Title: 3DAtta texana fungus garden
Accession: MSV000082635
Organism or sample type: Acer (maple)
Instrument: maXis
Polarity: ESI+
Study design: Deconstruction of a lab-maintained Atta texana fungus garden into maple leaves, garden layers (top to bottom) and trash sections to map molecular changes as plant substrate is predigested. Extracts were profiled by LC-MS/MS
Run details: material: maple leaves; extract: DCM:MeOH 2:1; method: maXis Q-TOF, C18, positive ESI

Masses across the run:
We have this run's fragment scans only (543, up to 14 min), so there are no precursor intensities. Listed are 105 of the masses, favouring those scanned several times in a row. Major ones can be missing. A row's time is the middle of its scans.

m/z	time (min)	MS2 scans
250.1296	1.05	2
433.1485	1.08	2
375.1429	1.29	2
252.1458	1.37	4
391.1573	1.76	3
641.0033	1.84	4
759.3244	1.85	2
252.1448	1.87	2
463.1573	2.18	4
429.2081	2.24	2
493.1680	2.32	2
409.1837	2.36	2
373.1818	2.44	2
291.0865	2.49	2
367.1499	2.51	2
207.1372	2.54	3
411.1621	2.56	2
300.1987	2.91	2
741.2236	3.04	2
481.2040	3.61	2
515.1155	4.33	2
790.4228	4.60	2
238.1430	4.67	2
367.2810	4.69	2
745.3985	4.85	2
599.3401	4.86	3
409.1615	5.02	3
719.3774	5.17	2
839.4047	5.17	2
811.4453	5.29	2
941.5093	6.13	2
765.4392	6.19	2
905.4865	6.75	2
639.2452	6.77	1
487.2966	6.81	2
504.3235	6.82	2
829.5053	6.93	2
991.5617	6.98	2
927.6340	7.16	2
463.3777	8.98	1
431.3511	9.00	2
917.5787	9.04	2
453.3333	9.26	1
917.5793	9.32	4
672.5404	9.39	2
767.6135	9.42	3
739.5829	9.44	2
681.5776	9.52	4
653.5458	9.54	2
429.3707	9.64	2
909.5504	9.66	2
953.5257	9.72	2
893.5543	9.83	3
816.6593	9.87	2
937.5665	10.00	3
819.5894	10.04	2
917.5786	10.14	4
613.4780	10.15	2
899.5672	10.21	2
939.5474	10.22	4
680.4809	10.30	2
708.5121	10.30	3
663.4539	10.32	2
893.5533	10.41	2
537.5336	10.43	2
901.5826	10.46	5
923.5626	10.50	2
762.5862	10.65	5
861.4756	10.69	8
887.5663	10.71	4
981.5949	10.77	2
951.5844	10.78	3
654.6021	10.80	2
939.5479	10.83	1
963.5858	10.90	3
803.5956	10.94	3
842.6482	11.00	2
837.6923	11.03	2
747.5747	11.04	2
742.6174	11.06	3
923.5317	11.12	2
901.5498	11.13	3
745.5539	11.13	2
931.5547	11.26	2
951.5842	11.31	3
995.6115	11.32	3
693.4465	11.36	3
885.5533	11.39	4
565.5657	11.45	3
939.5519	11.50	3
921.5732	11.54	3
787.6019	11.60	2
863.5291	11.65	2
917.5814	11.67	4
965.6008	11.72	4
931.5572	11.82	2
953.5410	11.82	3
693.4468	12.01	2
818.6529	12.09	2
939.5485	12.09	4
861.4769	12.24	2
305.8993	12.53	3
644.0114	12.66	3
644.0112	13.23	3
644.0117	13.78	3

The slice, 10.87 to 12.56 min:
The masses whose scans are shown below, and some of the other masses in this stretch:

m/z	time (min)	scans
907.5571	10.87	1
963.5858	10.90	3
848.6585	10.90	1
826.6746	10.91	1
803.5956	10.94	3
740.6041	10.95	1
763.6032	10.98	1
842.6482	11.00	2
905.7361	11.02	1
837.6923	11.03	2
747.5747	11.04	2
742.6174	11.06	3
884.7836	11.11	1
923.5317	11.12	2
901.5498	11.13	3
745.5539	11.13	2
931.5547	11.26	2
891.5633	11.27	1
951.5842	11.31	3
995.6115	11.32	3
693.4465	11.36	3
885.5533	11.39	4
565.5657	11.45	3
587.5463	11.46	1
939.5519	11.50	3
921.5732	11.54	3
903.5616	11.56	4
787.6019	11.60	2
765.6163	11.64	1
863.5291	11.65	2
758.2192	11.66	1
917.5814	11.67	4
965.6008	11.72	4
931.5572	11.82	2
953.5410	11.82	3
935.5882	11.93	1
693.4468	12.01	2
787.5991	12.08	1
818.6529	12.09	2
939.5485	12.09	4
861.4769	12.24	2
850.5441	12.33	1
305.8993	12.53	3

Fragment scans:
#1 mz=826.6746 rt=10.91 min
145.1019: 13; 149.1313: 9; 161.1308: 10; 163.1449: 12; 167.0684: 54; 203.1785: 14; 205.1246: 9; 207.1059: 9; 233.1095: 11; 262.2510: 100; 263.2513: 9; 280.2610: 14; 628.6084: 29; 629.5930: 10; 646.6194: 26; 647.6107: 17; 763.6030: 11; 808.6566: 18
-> Low-mass fragments fit 145.1019 C11H13+.

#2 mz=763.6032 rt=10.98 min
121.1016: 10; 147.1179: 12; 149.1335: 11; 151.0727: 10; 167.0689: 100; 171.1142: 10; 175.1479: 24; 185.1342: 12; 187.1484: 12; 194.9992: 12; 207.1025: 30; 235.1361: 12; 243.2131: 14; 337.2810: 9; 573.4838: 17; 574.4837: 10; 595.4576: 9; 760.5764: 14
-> Low-mass fragments fit 121.1016 C9H13+.

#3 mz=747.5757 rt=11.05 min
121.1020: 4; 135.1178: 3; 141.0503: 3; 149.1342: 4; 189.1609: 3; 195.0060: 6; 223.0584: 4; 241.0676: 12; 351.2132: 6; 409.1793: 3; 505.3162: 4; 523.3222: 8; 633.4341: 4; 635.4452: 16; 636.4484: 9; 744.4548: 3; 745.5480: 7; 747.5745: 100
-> Tentative composition C43H80NaO8+. This ion alone may not settle the call. Confidence 0.70.
Annotated peaks: 121.1020 C9H13+; 241.0676 C9H14NaO6+; 351.2132 C18H32NaO5+; 523.3222 C27H48NaO8+; 633.4341 C35H62NaO8+; 635.4452 C35H64NaO8+; 747.5745 precursor

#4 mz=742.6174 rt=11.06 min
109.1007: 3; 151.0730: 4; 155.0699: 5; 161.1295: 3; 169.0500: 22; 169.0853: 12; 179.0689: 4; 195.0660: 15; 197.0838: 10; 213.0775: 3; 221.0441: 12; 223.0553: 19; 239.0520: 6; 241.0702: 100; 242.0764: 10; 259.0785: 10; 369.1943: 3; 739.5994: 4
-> Tentative composition C43H84NO8+. Confidence 0.64.
Annotated peaks: 155.0699 C8H11O3+; 169.0500 C8H9O4+; 169.0853 C9H13O3+; 179.0689 C10H11O3+; 195.0660 C10H11O4+; 221.0441 C11H9O5+; 241.0702 C11H13O6+

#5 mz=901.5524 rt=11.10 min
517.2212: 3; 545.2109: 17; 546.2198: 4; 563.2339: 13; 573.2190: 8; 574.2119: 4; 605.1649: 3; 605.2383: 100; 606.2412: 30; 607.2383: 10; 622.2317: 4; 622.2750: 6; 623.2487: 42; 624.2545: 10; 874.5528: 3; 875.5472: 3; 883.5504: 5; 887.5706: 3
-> Tentatively C=Cc1c(C)c2cc3nc(c4c5[nH]c(cc6nc(cc1[nH]2)C(C=O)=C6CC)c(C)c5C(=O)C4(O)C(=O)OC)C(CCC(=O)OCC=C(C)CCCC(C)CCCC(C)CCCC(C)C)C3C or a related isomer (C55H72N4O7, [M+H]+). Confidence 0.50.
Annotated peaks: 605.2383 C35H33N4O6+; 622.2750 C38H40NO7+; 623.2487 C35H35N4O7+

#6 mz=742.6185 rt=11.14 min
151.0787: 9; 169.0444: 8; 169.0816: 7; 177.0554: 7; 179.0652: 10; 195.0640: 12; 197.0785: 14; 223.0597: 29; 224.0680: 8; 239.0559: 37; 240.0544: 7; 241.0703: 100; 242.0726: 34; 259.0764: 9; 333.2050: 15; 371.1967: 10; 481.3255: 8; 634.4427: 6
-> Tentative composition C43H84NO8+. Confidence 0.82.
Annotated peaks: 177.0554 C10H9O3+; 195.0640 C10H11O4+; 223.0597 C11H11O5+; 239.0559 C11H11O6+; 241.0703 C11H13O6+; 333.2050 C20H29O4+

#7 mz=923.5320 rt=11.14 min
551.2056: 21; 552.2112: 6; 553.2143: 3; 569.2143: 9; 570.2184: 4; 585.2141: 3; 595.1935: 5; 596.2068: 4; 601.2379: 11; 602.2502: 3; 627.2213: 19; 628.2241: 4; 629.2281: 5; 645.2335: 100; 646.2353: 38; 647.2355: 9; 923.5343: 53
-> Elutes with scan 5, and the two masses fit one molecule, C55H72N4O7, as [M+H]+ there and [M+Na]+ here. So this ion is probably C55H72N4NaO7+.

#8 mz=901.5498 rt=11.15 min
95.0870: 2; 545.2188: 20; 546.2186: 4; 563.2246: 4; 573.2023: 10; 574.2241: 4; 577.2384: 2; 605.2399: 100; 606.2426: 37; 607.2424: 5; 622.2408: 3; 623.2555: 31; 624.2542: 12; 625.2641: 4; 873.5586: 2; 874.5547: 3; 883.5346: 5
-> Tentatively C=Cc1c(C)c2cc3nc(c4c5[nH]c(cc6nc(cc1[nH]2)C(C=O)=C6CC)c(C)c5C(=O)C4(O)C(=O)OC)C(CCC(=O)OCC=C(C)CCCC(C)CCCC(C)CCCC(C)C)C3C or a related isomer (C55H72N4O7, [M+H]+). Confidence 0.51. Likely class: Tetrapyrroles and derivatives.
Annotated peaks: 545.2188 C33H29N4O4+; 573.2023 C35H29N2O6+; 605.2399 C35H33N4O6+; 607.2424 C36H35N2O7+; 624.2542 C35H36N4O7+•; 625.2641 C35H37N4O7+; 883.5346 C55H71N4O6+ (H2O lost)

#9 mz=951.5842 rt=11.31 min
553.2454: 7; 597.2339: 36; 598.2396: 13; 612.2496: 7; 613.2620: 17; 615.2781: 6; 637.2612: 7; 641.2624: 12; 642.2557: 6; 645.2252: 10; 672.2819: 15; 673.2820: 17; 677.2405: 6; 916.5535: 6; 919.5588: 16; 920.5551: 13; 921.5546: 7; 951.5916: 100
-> Losses from the precursor: CH4O to 919.5588.

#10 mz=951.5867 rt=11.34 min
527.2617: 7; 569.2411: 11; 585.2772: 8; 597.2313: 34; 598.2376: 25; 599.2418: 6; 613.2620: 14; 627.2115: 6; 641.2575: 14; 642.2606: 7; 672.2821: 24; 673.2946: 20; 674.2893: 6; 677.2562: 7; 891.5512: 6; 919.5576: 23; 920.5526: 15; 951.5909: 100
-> Losses from the precursor: CH4O to 919.5576.

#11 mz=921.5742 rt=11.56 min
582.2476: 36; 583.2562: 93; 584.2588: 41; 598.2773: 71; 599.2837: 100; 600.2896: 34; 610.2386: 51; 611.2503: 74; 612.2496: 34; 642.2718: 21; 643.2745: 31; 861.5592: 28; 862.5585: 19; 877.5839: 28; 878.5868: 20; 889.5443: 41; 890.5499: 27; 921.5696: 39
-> Losses from the precursor: CH4O to 889.5443, CO2 to 877.5839.

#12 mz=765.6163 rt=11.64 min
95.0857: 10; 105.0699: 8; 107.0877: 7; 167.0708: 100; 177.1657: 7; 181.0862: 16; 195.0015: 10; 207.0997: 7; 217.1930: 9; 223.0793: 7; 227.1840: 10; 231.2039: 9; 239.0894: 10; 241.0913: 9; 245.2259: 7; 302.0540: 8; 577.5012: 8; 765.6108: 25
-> Low-mass fragments fit 105.0699 C8H9+, 95.0857 C7H11+.

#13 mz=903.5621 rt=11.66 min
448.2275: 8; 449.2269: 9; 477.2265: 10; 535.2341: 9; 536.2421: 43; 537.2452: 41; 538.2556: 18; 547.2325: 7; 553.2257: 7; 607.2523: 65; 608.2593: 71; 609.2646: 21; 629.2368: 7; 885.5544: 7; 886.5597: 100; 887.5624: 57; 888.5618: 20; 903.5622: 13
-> Tentative composition C55H75N4O7+. This spectrum alone may not be enough to confirm it. Confidence 0.63.
Annotated peaks: 448.2275 C31H30NO2+; 535.2341 C32H31N4O4+; 536.2421 C34H34NO5+; 537.2452 C29H35N3O7+•; 547.2325 C33H31N4O4+; 607.2523 C35H35N4O6+; 608.2593 C35H36N4O6+•; 885.5544 C55H73N4O6+ (H2O lost); 886.5597 C55H74N4O6+•; 903.5622 precursor

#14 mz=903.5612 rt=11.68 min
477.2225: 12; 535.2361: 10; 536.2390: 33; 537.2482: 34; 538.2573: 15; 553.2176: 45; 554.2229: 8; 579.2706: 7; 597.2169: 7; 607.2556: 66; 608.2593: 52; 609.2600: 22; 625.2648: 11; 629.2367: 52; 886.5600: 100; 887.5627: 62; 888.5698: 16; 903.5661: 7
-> Tentative composition C55H75N4O7+. This spectrum alone may not be enough to confirm it. Confidence 0.60.
Annotated peaks: 477.2225 C36H29O+; 535.2361 C32H31N4O4+; 537.2482 C32H33N4O4+; 553.2176 C32H31N3O6+•; 579.2706 C37H39O6+; 607.2556 C35H35N4O6+; 608.2593 C35H36N4O6+•; 625.2648 C35H37N4O7+; 886.5600 C55H74N4O6+•; 903.5661 precursor
Ranked candidates for C55H74N4O7 [M+H]+: C=Cc1c(C)c2cc3nc(c4c5nc(cc6[nH]c(cc1[nH]2)c(C)c6CC)C(C)=C5C(=O)OC4(O)C(=O)OC)C(CCC(=O)OCC=C(C)CCCC(C)CCCC(C)CCCC(C)C)C3C 10%; something else 90%

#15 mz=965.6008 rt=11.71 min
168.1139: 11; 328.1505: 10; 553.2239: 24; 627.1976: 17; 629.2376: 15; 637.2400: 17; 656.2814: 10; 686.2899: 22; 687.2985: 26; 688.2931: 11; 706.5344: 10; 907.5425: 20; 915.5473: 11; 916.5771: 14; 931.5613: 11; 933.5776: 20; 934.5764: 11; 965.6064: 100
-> Losses from the precursor: CH4O to 933.5776.

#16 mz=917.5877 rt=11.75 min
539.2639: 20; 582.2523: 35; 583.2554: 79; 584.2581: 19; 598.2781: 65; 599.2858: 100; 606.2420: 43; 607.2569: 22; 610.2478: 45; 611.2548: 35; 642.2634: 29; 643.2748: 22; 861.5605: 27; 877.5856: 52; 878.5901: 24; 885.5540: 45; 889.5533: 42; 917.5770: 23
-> Losses from the precursor: C2H4 to 889.5533.

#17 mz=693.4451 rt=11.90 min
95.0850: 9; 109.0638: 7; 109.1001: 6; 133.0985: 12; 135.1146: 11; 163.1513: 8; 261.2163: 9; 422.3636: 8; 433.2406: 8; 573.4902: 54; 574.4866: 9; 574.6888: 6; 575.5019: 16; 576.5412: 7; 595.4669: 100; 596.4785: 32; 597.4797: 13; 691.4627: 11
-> Ion C37H67NaO8P+, likely [M+Na]+ of C37H67O8P; structure open. Confidence 0.81.
Annotated peaks: 95.0850 C7H11+; 109.0638 C7H9O+; 109.1001 C8H13+; 595.4669 C37H64NaO4+ (H3PO4 lost); 596.4785 C37H65NaO4+•

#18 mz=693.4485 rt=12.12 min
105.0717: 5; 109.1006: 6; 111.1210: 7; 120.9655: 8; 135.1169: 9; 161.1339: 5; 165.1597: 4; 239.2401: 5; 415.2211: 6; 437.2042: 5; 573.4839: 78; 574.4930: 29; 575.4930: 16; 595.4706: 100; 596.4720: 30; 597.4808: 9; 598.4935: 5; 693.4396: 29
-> Lipid PA 34:3 (C37H67O8P, [M+Na]+); chains and positions are not fixed. Confidence 0.92.
Annotated peaks: 109.1006 C8H13+; 135.1169 C10H15+; 415.2211 C19H37NaO6P+; 437.2042 C21H35NaO6P+; 573.4839 C35H66NaO4+; 595.4706 C37H64NaO4+ (H3PO4 lost); 597.4808 C37H66NaO4+ (HO4P lost); 693.4396 precursor

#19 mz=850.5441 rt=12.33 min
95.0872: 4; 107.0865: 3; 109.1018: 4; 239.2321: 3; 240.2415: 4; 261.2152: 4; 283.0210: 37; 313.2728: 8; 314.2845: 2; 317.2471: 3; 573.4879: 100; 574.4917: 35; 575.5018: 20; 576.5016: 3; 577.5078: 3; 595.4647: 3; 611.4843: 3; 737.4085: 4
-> Tentative composition C43H81NO13P+. Confidence 0.80.
Annotated peaks: 109.1018 C8H13+; 283.0210 C8H12O9P+; 313.2728 C19H37O3+; 573.4879 C37H65O4+; 575.5018 C37H67O4+

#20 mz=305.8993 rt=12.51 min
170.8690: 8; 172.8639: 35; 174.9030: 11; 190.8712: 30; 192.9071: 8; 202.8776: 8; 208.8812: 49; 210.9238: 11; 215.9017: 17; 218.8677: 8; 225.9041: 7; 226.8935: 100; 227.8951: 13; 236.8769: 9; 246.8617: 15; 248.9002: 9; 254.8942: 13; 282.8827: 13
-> Reads as inorganic or metal-containing ion. Confidence 0.80.

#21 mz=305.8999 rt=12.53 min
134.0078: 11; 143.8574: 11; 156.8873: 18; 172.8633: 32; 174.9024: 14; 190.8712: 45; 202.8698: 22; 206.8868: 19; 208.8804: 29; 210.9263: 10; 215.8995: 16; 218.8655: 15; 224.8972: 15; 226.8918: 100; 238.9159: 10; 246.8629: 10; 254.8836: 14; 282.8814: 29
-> Reads as inorganic or metal-containing ion. A better scan would help confirm this. Confidence 0.78.

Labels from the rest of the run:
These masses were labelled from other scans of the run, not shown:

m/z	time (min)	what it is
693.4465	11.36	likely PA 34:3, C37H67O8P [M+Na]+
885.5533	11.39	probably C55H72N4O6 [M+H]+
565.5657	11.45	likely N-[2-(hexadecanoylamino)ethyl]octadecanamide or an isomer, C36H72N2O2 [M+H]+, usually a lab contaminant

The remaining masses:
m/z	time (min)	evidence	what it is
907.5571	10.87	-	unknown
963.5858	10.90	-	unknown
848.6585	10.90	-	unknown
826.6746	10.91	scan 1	unknown
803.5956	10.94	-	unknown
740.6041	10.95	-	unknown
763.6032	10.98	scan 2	unknown
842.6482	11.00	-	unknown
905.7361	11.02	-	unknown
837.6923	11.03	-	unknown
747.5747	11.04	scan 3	tentatively C43H80NaO8+
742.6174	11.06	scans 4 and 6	tentatively C43H84NO8+
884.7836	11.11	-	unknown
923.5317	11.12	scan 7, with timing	probably [M+Na]+ of the molecule that gives 901.5498 (C55H72N4O7)
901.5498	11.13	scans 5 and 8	tentatively C=Cc1c(C)c2cc3nc(c4c5[nH]c(cc6nc(cc1[nH]2)C(C=O)=C6CC)c(C)c5C(=O)C4(O)C(=O)OC)C(CCC(=O)OCC=C(C)CCCC(C)CCCC(C)CCCC(C)C)C3C or an isomer, C55H72N4O7 [M+H]+
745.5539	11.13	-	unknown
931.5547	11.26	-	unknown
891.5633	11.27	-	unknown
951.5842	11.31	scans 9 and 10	unknown
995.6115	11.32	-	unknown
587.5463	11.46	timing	probably [M+Na]+ of the molecule that gives 565.5657 (likely N-[2-(hexadecanoylamino)ethyl]octadecanamide or an isomer), usually a lab contaminant
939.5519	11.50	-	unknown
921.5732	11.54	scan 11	unknown
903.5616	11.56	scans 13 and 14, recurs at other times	tentatively C55H75N4O7+ (perhaps background, or a peak's tail)
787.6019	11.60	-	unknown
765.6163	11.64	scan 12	unknown
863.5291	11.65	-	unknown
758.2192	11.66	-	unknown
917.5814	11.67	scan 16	unknown
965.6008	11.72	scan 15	unknown
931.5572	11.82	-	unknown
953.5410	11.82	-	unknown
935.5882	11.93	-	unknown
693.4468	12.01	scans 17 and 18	PA 34:3, C37H67O8P [M+Na]+
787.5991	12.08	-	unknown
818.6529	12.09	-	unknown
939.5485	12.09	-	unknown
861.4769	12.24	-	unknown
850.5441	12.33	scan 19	tentatively C43H81NO13P+
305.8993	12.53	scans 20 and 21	probably an inorganic or metal-containing ion

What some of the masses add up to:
- At 11.13 min, 2 masses probably come from one molecule, tentatively C=Cc1c(C)c2cc3nc(c4c5[nH]c(cc6nc(cc1[nH]2)C(C=O)=C6CC)c(C)c5C(=O)C4(O)C(=O)OC)C(CCC(=O)OCC=C(C)CCCC(C)CCCC(C)CCCC(C)C)C3C or an isomer (C55H72N4O7): 901.5498 [M+H]+ and 923.5317 [M+Na]+.
- At 11.45 min, 2 masses probably come from one molecule, likely N-[2-(hexadecanoylamino)ethyl]octadecanamide or an isomer (C36H72N2O2), usually a lab contaminant: 565.5657 [M+H]+ and 587.5463 [M+Na]+.